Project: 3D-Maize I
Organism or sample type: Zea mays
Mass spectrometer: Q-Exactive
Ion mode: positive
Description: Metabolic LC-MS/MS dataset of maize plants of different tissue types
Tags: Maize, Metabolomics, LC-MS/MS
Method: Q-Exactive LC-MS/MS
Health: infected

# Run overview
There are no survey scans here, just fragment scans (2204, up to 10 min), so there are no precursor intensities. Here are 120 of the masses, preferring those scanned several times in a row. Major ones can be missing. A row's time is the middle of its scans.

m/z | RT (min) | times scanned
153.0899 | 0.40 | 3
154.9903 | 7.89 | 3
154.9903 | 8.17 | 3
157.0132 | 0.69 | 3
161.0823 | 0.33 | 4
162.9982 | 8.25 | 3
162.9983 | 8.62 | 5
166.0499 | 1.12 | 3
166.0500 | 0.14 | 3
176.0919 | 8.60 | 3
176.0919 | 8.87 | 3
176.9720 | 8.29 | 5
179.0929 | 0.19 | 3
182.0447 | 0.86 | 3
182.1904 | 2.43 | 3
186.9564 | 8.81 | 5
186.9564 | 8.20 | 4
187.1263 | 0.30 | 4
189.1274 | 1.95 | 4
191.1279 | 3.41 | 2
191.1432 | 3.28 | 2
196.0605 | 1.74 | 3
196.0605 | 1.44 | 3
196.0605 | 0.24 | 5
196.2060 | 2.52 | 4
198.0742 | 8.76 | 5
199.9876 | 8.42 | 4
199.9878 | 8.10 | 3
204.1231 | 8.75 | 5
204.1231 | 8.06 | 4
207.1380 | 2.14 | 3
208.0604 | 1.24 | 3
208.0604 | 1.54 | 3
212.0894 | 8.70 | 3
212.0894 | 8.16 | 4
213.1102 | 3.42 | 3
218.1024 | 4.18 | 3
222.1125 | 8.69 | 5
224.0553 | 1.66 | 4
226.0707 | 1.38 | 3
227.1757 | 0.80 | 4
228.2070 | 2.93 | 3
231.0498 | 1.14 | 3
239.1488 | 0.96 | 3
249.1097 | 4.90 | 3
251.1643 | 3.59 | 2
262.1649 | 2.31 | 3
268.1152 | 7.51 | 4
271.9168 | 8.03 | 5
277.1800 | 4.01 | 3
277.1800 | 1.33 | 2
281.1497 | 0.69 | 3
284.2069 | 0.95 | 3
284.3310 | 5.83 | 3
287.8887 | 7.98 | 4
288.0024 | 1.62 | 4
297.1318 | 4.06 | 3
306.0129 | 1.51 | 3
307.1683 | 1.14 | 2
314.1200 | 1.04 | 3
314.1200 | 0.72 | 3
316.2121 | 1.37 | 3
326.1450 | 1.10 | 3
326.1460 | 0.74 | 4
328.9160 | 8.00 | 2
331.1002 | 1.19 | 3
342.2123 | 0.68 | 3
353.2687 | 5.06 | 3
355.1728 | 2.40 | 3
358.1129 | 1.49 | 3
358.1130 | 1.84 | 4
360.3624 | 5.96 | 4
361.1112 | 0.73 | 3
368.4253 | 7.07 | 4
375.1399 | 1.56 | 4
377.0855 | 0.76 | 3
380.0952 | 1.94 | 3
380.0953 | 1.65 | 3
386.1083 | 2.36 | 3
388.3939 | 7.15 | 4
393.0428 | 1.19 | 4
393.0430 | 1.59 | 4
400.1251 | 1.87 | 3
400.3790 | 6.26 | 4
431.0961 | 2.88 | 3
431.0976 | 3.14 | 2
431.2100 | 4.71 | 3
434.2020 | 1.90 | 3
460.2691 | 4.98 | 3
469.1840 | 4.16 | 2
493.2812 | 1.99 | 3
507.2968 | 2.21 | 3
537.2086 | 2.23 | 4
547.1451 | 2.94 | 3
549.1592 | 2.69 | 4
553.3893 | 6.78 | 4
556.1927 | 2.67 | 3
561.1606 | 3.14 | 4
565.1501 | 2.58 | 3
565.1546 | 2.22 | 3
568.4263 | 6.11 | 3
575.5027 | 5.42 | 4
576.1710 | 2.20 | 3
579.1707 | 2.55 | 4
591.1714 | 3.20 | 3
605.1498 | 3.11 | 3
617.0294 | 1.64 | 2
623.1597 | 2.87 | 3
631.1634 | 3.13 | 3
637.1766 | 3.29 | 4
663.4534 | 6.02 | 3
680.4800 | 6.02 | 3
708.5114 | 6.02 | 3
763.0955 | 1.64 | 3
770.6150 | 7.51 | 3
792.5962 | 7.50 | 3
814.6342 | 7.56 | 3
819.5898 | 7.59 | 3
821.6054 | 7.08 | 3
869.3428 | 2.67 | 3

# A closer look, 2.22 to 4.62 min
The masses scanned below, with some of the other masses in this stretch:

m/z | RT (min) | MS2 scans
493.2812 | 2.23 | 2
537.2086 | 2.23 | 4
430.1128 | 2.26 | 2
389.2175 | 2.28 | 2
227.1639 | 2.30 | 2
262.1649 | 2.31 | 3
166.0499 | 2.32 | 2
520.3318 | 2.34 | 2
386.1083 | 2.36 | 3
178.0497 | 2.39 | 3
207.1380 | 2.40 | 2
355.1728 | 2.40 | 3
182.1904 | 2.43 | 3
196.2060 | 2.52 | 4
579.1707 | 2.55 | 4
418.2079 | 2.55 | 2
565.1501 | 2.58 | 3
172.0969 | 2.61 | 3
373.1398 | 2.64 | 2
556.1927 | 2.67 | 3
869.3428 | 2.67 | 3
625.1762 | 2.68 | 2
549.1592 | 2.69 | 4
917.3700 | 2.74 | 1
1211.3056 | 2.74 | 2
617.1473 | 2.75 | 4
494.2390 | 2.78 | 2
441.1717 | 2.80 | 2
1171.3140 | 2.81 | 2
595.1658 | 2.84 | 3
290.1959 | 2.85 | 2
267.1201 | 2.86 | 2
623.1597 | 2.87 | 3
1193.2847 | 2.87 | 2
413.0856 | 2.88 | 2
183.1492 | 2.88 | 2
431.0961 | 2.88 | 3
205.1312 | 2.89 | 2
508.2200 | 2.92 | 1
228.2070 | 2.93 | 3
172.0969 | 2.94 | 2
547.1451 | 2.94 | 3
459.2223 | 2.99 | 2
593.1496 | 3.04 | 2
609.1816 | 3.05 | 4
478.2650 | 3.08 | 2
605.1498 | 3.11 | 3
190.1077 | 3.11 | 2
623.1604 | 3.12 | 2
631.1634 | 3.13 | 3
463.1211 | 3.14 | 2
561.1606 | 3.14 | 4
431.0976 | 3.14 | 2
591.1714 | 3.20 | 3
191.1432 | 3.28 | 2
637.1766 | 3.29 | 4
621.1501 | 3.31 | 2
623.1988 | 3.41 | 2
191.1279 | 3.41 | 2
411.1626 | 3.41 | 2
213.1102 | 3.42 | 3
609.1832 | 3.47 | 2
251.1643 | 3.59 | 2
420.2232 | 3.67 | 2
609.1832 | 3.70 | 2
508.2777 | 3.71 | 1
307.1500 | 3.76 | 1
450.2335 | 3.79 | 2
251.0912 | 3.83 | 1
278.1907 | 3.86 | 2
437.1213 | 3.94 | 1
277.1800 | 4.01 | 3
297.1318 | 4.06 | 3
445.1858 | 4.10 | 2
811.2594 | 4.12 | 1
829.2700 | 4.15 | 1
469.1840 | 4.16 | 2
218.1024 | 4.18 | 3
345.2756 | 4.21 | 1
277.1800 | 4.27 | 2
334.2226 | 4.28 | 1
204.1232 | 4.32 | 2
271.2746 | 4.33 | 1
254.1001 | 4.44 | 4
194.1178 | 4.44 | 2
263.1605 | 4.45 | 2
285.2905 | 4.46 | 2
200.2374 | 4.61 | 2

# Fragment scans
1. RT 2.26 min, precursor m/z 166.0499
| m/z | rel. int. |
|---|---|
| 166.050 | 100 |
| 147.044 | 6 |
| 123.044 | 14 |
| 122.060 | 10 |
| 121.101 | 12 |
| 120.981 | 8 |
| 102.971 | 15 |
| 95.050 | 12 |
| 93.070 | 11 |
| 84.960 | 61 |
Composition C8H8NO3+; not identified further. May be an in-source fragment.

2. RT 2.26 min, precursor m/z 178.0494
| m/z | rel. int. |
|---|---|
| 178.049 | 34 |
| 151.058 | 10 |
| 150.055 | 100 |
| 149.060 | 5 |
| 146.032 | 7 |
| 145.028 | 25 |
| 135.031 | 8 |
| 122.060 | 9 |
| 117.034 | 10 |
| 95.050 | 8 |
Ion C9H8NO3+, likely [M+H]+ of C9H7NO3; structure open. Estimated probability 0.80.
Chance of each structure for C9H7NO3 [M+H]+: 5-Methoxyisatin, COc1ccc2c(c1)C(=O)C(=O)N2 18%; other 82%
Fragment ions: 95.050 C6H7O+ (loss of C3HNO2); 117.034 C8H5O+ (loss of CH3NO2); 122.060 C7H8NO+ (loss of C2O2); 150.055 C8H8NO2+ (loss of CO); 178.049 precursor

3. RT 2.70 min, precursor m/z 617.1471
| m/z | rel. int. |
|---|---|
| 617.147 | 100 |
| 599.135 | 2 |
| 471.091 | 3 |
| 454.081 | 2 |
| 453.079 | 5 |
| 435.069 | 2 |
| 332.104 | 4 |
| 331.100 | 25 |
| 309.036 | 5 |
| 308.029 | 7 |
Composition C27H30NaO15+; not identified further. Estimated probability 0.99.
Fragment ions: 308.029 C15H9NaO6+•; 331.100 C12H20NaO9+; 435.069 C21H16NaO9+; 453.079 C21H18NaO10+; 471.091 C21H20NaO11+; 617.147 precursor

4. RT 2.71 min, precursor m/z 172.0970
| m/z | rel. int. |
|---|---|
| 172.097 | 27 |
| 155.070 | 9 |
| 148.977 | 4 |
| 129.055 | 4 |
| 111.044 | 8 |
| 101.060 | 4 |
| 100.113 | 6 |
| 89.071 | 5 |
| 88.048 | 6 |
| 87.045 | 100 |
Composition C8H14NO3+; not identified further. Estimated probability 0.99.
Fragment ions: 87.045 C4H7O2+ (loss of C4H7NO); 100.113 C6H14N+ (loss of C2O3); 101.060 C5H9O2+ (loss of C3H5NO); 111.044 C6H7O2+ (loss of C2H7NO); 129.055 C6H9O3+ (loss of C2H5N); 155.070 C8H11O3+ (loss of NH3); 172.097 precursor

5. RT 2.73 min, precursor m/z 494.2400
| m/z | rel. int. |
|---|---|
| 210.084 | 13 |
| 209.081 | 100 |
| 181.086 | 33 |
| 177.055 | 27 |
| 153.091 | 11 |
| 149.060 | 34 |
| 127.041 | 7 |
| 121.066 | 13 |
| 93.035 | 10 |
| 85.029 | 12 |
Ion C25H36NO9+, likely [M+NH4]+ of C25H32O9; structure open. Estimated probability 0.98.
Chance of each structure for C25H32O9 [M+NH4]+: COc1cc(C(OC(C)=O)C(C)Oc2c(OC)cc(C=CCO)cc2OC)cc(OC)c1OC 12%; other 88%
Fragment ions: 85.029 C4H5O2+; 149.060 C9H9O2+; 153.091 C9H13O2+; 177.055 C10H9O3+; 181.086 C10H13O3+; 209.081 C11H13O4+

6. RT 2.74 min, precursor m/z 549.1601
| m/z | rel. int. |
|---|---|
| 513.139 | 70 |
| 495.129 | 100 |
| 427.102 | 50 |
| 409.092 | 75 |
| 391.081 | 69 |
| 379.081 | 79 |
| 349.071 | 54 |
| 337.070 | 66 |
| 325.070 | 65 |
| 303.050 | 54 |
Level 3: related to the [M+H]+ ion of Isoschaftoside, O=c1cc(-c2ccc(O)cc2)oc2c(C3OC(CO)C(O)C(O)C3O)c(O)c(C3OCC(O)C(O)C3O)c(O)c12, with -O (-15.9949 Da). 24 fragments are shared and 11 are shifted. That gives C26H28O13 ([M+H]+). The link is tentative.
Fragment ions: 325.070 C18H13O6+; 337.070 C19H13O6+; 427.102 C22H19O9+; 495.129 C26H23O10+ (loss of 3 H2O); 513.139 C26H25O11+ (loss of 2 H2O)

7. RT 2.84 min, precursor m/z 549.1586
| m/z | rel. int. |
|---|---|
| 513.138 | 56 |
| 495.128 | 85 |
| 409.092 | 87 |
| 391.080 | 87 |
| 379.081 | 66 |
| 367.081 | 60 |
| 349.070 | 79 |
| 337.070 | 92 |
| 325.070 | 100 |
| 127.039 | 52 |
Ion C26H29O13+, likely [M+H]+ of C26H28O13; structure open. Estimated probability 0.96. Likely class: Flavonoids.
Fragment ions: 127.039 C6H7O3+; 325.070 C18H13O6+; 337.070 C19H13O6+; 367.081 C20H15O7+; 495.128 C26H23O10+ (loss of 3 H2O); 513.138 C26H25O11+ (loss of 2 H2O)

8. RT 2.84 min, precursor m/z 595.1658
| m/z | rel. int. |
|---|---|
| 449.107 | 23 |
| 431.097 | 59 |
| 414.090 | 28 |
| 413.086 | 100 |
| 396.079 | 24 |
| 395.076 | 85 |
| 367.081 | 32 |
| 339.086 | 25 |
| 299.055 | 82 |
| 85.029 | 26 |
Composition C27H31O15+; not identified further. Estimated probability 1.00.
Fragment ions: 85.029 C4H5O2+; 299.055 C16H11O6+; 339.086 C19H15O6+; 367.081 C20H15O7+; 413.086 C21H17O9+; 431.097 C21H19O10+; 449.107 C21H21O11+

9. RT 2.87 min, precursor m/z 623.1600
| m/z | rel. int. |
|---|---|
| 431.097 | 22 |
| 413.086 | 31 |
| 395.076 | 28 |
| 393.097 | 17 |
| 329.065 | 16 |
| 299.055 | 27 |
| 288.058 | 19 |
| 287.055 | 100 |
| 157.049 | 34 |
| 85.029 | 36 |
Ion C28H31O16+, likely [M+H]+ of C28H30O16; structure open. Estimated probability 0.92.
Fragment ions: 85.029 C4H5O2+; 157.049 C7H9O4+; 287.055 C15H11O6+; 299.055 C16H11O6+; 329.065 C17H13O7+; 393.097 C22H17O7+; 395.076 C21H15O8+; 413.086 C21H17O9+; 431.097 C21H19O10+

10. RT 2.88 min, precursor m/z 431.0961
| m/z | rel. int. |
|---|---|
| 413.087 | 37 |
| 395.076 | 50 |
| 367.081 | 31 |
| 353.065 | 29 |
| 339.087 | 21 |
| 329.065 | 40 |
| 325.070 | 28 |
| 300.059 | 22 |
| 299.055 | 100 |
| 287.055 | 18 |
Level 3: related to the [M+H-H2O]+ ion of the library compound, O=C1c2c(O)cc(O)cc2OC(c2ccc(O)c(OC3OC(CO)C(O)C(O)C3O)c2)C1O, with -H2O (-18.0106 Da). 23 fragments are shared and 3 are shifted. Ion formula C21H19O10+. The link is tentative.
Fragment ions: 287.055 C15H11O6+; 299.055 C16H11O6+; 325.070 C18H13O6+; 329.065 C17H13O7+; 339.087 C19H15O6+ (loss of C2H4O4); 353.065 C19H13O7+ (loss of C2H6O3); 367.081 C20H15O7+ (loss of CH2O2 + H2O); 395.076 C21H15O8+ (loss of 2 H2O); 413.087 C21H17O9+ (loss of H2O)

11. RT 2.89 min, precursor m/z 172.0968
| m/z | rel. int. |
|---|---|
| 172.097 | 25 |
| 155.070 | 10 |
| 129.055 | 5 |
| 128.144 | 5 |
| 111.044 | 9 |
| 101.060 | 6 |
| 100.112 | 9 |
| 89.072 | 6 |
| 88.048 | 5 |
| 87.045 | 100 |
Composition C8H14NO3+; not identified further. Estimated probability 0.99.
Fragment ions: 87.045 C4H7O2+ (loss of C4H7NO); 100.112 C6H14N+ (loss of C2O3); 101.060 C5H9O2+ (loss of C3H5NO); 111.044 C6H7O2+ (loss of C2H7NO); 129.055 C6H9O3+ (loss of C2H5N); 155.070 C8H11O3+ (loss of NH3); 172.097 precursor

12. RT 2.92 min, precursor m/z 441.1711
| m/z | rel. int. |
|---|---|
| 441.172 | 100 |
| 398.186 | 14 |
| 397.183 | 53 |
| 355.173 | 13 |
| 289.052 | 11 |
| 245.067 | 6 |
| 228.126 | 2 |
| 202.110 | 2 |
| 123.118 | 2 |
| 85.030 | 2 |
Ion C19H30NaO10+, likely [M+Na]+ of C19H30O10; structure open. Estimated probability 0.91.
Fragment ions: 245.067 C10H13O7+; 289.052 C9H14NaO9+; 355.173 C16H28NaO7+ (loss of C3H2O3); 397.183 C18H30NaO8+ (loss of CO2); 441.172 precursor

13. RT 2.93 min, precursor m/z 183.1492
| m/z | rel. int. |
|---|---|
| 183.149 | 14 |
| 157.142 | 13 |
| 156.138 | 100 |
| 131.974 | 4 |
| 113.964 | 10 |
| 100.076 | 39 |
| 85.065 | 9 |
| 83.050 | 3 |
Ion C10H19N2O+, likely [M+H]+ of C10H18N2O; structure open. Estimated probability 0.99.
Fragment ions: 85.065 C5H9O+ (loss of C5H10N2); 100.076 C5H10NO+ (loss of C5H9N); 156.138 C9H18NO+ (loss of HCN); 183.149 precursor

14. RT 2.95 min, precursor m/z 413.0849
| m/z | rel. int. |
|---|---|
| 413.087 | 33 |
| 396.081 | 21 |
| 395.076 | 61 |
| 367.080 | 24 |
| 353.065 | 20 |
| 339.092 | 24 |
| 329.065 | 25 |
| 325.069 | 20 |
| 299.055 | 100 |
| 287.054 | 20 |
Composition C21H17O9+; not identified further. Estimated probability 0.99.
Fragment ions: 287.054 C15H11O6+; 299.055 C16H11O6+; 329.065 C17H13O7+ (loss of C4H4O2); 353.065 C19H13O7+ (loss of C2H4O2); 367.080 C20H15O7+ (loss of CH2O2); 395.076 C21H15O8+ (loss of H2O); 413.087 precursor

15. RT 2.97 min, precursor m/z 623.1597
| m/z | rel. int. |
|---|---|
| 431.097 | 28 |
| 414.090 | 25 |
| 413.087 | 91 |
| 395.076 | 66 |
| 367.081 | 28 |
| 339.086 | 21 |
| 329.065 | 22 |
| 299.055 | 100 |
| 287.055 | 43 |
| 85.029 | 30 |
Ion C28H31O16+, likely [M+H]+ of C28H30O16; structure open. Estimated probability 0.96.
Fragment ions: 85.029 C4H5O2+; 287.055 C15H11O6+; 299.055 C16H11O6+; 329.065 C17H13O7+; 339.086 C19H15O6+; 367.081 C20H15O7+; 395.076 C21H15O8+; 413.087 C21H17O9+; 431.097 C21H19O10+

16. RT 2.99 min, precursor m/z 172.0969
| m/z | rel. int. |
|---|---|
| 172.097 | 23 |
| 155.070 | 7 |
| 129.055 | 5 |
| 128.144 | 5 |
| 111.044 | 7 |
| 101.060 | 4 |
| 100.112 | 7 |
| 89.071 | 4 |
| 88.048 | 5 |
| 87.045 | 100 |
Composition C8H14NO3+; not identified further. Estimated probability 0.99.
Fragment ions: 87.045 C4H7O2+ (loss of C4H7NO); 100.112 C6H14N+ (loss of C2O3); 101.060 C5H9O2+ (loss of C3H5NO); 111.044 C6H7O2+ (loss of C2H7NO); 129.055 C6H9O3+ (loss of C2H5N); 155.070 C8H11O3+ (loss of NH3); 172.097 precursor

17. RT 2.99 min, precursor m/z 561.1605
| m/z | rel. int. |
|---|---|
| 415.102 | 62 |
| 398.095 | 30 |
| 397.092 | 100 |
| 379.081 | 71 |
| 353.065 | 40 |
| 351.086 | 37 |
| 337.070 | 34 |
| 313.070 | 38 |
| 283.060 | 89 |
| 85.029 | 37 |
[M+H]+ of C27H28O13: cassiaoccidentalin A, CC1OC(c2c(O)cc3oc(-c4ccc(O)cc4)cc(=O)c3c2O)C(OC2OC(C)C(O)C(O)C2O)C(=O)C1O, or an isomer much like it. Estimated probability 0.92. Likely class: Flavonoids.
Chance of each structure for C27H28O13 [M+H]+: cassiaoccidentalin A, CC1OC(c2c(O)cc3oc(-c4ccc(O)cc4)cc(=O)c3c2O)C(OC2OC(C)C(O)C(O)C2O)C(=O)C1O 17%; CC1OC(c2c(O)cc(O)c3c(=O)cc(-c4ccc(O)cc4)oc23)C(OC2OC(C)C(O)C(O)C2O)C(=O)C1O 4%; other 79%
Fragment ions: 85.029 C4H5O2+; 283.060 C16H11O5+; 313.070 C17H13O6+; 337.070 C19H13O6+; 351.086 C20H15O6+; 353.065 C19H13O7+; 379.081 C21H15O7+; 397.092 C21H17O8+; 415.102 C21H19O9+

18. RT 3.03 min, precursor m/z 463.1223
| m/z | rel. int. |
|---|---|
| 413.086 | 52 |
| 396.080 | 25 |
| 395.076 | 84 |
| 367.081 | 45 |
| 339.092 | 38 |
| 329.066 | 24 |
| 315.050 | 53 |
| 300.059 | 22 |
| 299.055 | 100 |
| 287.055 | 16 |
Composition C22H23O11+; not identified further. Estimated probability 0.99.
Fragment ions: 287.055 C15H11O6+; 299.055 C16H11O6+; 315.050 C16H11O7+; 329.066 C17H13O7+; 367.081 C20H15O7+; 395.076 C21H15O8+; 413.086 C21H17O9+

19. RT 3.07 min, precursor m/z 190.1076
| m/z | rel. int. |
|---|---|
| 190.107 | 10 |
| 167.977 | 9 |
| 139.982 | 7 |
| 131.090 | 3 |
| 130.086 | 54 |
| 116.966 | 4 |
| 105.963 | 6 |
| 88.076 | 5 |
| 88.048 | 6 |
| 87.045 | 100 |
Composition C8H16NO4+; not identified further. Estimated probability 1.00. Likely class: Carboxylic acids and derivatives.
Fragment ions: 87.045 C4H7O2+; 88.076 C4H10NO+; 130.086 C6H12NO2+ (loss of C2H4O2); 190.107 precursor

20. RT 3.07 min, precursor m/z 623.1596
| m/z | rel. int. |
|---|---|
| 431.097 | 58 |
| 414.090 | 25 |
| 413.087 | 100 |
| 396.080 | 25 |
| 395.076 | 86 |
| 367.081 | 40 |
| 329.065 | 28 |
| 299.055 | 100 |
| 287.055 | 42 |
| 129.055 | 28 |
Ion C28H31O16+, likely [M+H]+ of C28H30O16; structure open. Estimated probability 0.96.
Fragment ions: 129.055 C6H9O3+; 287.055 C15H11O6+; 299.055 C16H11O6+; 329.065 C17H13O7+; 367.081 C20H15O7+; 395.076 C21H15O8+; 413.087 C21H17O9+; 431.097 C21H19O10+

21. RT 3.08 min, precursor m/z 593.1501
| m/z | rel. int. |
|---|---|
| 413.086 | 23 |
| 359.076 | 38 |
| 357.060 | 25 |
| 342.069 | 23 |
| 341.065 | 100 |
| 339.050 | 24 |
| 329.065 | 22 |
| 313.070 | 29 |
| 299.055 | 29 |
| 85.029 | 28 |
Ion C27H29O15+, likely [M+H]+ of C27H28O15; structure open. Estimated probability 0.97.
Fragment ions: 85.029 C4H5O2+; 299.055 C16H11O6+; 313.070 C17H13O6+; 329.065 C17H13O7+; 339.050 C18H11O7+; 341.065 C18H13O7+; 357.060 C18H13O8+; 359.076 C18H15O8+; 413.086 C21H17O9+

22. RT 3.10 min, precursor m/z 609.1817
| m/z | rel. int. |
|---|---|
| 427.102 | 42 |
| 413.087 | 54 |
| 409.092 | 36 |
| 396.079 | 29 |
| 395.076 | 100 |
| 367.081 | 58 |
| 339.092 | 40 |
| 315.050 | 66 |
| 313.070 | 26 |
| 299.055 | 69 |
C28H32O15, [M+H]+: Diosmin or an isomer (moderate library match). COc1ccc(-c2cc(=O)c3c(O)cc(OC4OC(COC5OC(C)C(O)C(O)C5O)C(O)C(O)C4O)cc3o2)cc1O. (Phenylpropanoids and polyketides > Flavonoids).
Fragment ions: 339.092 C12H19O11+; 367.081 C20H15O7+; 413.087 C21H17O9+

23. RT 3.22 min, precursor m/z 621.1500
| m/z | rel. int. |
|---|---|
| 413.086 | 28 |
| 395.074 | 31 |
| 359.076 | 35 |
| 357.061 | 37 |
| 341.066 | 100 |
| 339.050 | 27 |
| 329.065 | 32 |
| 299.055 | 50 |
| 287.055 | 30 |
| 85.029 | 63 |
Low-mass fragments fit 85.029 C4H5O2+.

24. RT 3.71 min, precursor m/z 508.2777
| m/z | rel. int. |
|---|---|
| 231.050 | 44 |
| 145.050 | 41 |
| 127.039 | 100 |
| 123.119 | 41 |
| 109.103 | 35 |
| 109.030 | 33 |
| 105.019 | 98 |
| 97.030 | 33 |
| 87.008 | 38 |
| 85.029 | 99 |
Low-mass fragments fit 127.039 C6H7O3+, 105.019 C3H5O4+, 87.008 C3H3O3+, 85.029 C4H5O2+.

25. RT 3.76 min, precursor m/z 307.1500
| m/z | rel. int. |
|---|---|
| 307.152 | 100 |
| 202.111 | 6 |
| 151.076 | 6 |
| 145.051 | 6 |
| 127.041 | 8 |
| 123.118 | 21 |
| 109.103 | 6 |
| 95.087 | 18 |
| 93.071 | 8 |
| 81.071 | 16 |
Low-mass fragments fit 145.051 C7H5N4+.

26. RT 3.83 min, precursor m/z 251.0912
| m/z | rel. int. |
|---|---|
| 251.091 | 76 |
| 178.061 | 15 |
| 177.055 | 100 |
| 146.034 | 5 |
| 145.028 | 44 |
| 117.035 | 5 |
Tentative formulas, best first: C13H15O5+, score 0.84. The first would be C13H14O5 as [M+H]+. Under C13H15O5+: fragments: 177.055 C10H9O3+, 145.028 C9H5O2+.

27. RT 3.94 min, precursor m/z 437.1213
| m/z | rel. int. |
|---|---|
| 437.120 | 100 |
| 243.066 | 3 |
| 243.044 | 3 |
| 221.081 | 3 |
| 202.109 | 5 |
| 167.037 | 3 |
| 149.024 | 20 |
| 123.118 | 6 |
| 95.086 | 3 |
Tentative composition C22H22NaO8+. Estimated probability 0.67.
Chance of each structure for C22H22O8 [M+Na]+: O=C(OCCCCCCOC(=O)c1ccc2c(c1)OCO2)c1ccc2c(c1)OCO2 (in silico) 15%; other 85%
Fragment ions: 95.086 C7H11+; 149.024 C8H5O3+; 221.081 C12H13O4+; 243.066 C14H11O4+; 437.120 precursor

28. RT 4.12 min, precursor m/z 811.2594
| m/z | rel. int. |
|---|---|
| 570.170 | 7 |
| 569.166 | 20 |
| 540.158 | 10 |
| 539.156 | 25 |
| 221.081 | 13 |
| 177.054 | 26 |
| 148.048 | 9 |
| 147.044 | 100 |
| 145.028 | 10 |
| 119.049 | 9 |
Tentative composition C44H43O15+. Another ion of the same compound would help confirm this. Estimated probability 0.83.
Fragment ions: 119.049 C8H7O+; 145.028 C9H5O2+; 147.044 C9H7O2+; 177.054 C10H9O3+; 221.081 C12H13O4+; 539.156 C28H27O11+; 569.166 C29H29O12+

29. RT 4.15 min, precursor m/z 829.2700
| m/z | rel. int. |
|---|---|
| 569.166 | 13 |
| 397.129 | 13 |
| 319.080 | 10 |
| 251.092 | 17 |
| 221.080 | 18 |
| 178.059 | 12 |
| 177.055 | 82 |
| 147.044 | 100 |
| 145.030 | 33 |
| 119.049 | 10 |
Composition C44H45O16+; not identified further. Estimated probability 0.99.
Fragment ions: 119.049 C8H7O+; 147.044 C9H7O2+; 177.055 C10H9O3+; 221.080 C12H13O4+; 251.092 C13H15O5+; 319.080 C16H15O7+; 397.129 C22H21O7+; 569.166 C29H29O12+

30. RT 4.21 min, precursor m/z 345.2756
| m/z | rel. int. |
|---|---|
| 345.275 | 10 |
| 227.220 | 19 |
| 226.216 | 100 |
Tentative composition C18H37N2O4+. Estimated probability 0.67.
Chance of each structure for C18H36N2O4 [M+H]+: CCCCCCCCCCCC(=O)NCCN(CCO)CC(=O)O 40%; other 60%
Fragment ions: 226.216 C14H28NO+; 345.275 precursor

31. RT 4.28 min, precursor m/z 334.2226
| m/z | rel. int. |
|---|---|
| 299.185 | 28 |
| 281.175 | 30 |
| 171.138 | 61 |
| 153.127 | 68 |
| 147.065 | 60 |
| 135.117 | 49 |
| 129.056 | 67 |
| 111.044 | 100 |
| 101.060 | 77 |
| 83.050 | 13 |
Ion C16H32NO6+, likely [M+NH4]+ of C16H28O6; structure open. Estimated probability 0.99.
Chance of each structure for C16H28O6 [M+NH4]+: O=C(O)CCCCCCCCCOC(=O)CCCCC(=O)O (in silico) 17%; other 83%
Fragment ions: 101.060 C5H9O2+; 111.044 C6H7O2+; 135.117 C10H15+; 147.065 C6H11O4+; 153.127 C10H17O+; 171.138 C10H19O2+; 281.175 C16H25O4+ (loss of 2 H2O + NH3); 299.185 C16H27O5+ (loss of H2O + NH3)

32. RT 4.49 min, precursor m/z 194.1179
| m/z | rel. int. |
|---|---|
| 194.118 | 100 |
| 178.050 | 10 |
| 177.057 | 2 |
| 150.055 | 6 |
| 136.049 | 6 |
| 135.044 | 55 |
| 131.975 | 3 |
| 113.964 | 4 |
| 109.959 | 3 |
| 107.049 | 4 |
Ion C11H16NO2+, likely [M+H]+ of C11H15NO2; structure open. Estimated probability 0.73.
Fragment ions: 107.049 C7H7O+ (loss of C4H9NO); 135.044 C8H7O2+ (loss of C3H9N); 150.055 C8H8NO2+ (loss of C3H8); 194.118 precursor

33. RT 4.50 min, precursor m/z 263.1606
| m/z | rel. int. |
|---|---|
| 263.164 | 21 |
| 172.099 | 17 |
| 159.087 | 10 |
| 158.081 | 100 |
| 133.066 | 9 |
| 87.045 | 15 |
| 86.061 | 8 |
Tentative composition C11H23N2O5+. A better scan would help confirm this. Estimated probability 0.78.
Fragment ions: 158.081 C7H12NO3+; 172.099 C11H12N2+•

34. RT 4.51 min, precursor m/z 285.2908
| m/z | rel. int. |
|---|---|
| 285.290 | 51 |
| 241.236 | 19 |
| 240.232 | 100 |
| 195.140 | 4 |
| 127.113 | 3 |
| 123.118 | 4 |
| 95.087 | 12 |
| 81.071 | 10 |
Neutral losses: C2H7N to 240.232. Tentative formulas, best first: C17H37N2O+, score 0.11.

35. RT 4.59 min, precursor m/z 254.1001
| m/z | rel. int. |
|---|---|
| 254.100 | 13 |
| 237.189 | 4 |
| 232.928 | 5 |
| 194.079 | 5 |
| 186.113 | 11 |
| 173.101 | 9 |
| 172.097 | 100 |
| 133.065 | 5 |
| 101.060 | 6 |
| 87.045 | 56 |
[M+Na]+ of C10H17NO5; best candidate, uncertain: 2-[acetyl(2-acetyloxyethyl)amino]ethyl acetate, CC(=O)OCCN(CCOC(C)=O)C(C)=O. Estimated probability 0.63.
Chance of each structure for C10H17NO5 [M+Na]+: 2-[acetyl(2-acetyloxyethyl)amino]ethyl acetate, CC(=O)OCCN(CCOC(C)=O)C(C)=O 63%; other 37%
Fragment ions: 87.045 C4H7O2+; 101.060 C5H9O2+; 133.065 C9H9O+; 172.097 C8H14NO3+ (loss of C2H3NaO2); 186.113 C9H16NO3+ (loss of CHNaO2); 194.079 C8H13NNaO3+ (loss of C2H4O2); 254.100 precursor

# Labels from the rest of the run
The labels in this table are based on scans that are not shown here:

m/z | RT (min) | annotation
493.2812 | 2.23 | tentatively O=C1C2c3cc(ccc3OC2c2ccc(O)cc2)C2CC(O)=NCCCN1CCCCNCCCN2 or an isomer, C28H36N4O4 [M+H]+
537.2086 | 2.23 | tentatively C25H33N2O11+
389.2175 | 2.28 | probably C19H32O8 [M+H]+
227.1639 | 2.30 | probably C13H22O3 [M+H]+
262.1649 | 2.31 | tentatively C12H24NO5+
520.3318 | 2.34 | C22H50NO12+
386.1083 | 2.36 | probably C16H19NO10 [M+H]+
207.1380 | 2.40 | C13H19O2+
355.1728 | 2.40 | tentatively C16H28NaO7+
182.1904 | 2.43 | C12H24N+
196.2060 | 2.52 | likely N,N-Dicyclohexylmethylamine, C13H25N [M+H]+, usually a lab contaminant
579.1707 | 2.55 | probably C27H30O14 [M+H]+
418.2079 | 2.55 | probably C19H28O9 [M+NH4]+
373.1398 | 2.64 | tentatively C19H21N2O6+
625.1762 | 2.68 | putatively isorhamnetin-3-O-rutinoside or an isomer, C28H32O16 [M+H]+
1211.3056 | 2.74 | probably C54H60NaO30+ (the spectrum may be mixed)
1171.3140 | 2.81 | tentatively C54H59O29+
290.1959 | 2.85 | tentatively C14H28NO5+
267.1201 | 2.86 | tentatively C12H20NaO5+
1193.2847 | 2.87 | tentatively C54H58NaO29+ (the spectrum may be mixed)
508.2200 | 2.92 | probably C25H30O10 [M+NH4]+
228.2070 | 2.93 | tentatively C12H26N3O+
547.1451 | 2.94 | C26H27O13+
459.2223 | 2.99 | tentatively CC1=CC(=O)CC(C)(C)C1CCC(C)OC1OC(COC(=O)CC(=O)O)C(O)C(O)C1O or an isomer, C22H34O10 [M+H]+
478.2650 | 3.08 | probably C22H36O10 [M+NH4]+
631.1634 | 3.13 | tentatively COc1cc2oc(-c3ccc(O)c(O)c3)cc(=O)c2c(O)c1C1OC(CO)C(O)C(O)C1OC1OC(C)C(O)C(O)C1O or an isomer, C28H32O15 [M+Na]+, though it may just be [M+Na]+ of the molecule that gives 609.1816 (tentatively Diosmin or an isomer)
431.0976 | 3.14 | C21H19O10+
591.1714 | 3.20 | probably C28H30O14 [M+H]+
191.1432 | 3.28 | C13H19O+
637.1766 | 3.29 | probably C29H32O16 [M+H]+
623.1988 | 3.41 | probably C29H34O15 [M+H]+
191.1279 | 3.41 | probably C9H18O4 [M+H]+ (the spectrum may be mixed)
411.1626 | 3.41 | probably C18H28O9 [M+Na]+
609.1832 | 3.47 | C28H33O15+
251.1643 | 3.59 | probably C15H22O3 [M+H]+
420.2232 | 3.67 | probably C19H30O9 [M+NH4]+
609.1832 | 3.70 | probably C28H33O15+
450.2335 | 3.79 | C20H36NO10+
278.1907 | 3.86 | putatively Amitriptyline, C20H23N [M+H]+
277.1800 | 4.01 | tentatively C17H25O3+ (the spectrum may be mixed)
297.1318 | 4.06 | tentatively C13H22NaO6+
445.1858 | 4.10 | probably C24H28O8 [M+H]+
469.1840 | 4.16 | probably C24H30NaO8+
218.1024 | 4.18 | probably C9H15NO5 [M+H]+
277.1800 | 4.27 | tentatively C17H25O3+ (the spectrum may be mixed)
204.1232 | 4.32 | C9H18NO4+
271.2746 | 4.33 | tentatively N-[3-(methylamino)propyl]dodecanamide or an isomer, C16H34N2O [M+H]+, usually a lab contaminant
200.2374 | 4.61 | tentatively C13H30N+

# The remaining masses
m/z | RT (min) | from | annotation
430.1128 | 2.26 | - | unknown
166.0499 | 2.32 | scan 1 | probably C8H8NO3+
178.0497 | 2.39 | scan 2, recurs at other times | probably C9H7NO3 [M+H]+ (perhaps background, or a peak's tail)
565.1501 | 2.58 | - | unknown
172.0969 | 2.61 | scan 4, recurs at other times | C8H14NO3+ (perhaps background, or a peak's tail)
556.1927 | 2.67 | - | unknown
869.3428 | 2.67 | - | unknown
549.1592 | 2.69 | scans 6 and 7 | probably C26H28O13 [M+H]+
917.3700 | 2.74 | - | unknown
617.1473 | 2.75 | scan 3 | C27H30NaO15+
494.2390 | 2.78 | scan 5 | probably C25H32O9 [M+NH4]+
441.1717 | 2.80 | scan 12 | probably C19H30O10 [M+Na]+
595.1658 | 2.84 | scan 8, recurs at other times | C27H31O15+ (perhaps background, or a peak's tail)
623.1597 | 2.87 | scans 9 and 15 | probably C28H30O16 [M+H]+
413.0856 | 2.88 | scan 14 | C21H17O9+
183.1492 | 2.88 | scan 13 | probably C10H18N2O [M+H]+
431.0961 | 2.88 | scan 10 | C21H19O10+
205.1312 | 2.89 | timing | probably [M+Na]+ of the molecule that gives 183.1492 (C10H18N2O)
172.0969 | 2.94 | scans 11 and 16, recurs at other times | C8H14NO3+ (perhaps background, or a peak's tail)
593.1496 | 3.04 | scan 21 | probably C27H28O15 [M+H]+
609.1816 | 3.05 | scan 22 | tentatively Diosmin or an isomer, C28H32O15 [M+H]+
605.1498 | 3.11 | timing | probably [M+H-H2O]+ of the molecule that gives 623.1604 (C28H30O16)
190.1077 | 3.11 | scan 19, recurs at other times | C8H16NO4+ (perhaps background, or a peak's tail)
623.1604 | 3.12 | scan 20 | probably C28H30O16 [M+H]+
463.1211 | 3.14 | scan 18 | C22H23O11+
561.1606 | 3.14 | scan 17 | cassiaoccidentalin A or an isomer, C27H28O13 [M+H]+
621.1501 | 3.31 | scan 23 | unknown
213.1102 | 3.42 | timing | probably [M+Na]+ of the molecule that gives 191.1279 (C9H18O4)
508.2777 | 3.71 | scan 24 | unknown
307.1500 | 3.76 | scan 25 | unknown
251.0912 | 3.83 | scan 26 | unknown
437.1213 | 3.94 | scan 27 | tentatively C22H22NaO8+
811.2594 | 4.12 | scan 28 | tentatively C44H43O15+
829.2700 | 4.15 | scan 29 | C44H45O16+
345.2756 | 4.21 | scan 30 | tentatively C18H37N2O4+
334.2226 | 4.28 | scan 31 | probably C16H28O6 [M+NH4]+
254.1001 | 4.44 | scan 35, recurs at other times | tentatively 2-[acetyl(2-acetyloxyethyl)amino]ethyl acetate, C10H17NO5 [M+Na]+, usually a lab contaminant (perhaps background, or a peak's tail)
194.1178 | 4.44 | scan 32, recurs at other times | probably C11H15NO2 [M+H]+ (perhaps background, or a peak's tail)
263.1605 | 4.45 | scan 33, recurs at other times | tentatively C11H23N2O5+ (perhaps background, or a peak's tail)
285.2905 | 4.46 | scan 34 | unknown

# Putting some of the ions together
- At 2.88 min, 2 masses probably come from one molecule, C10H18N2O: 183.1492 [M+H]+ and 205.1312 [M+Na]+.
- At 3.12 min, 2 masses probably come from one molecule, C28H30O16: 623.1604 [M+H]+ and 605.1498 [M+H-H2O]+.
- At 3.41 min, 2 masses probably come from one molecule, C9H18O4: 191.1279 [M+H]+ and 213.1102 [M+Na]+.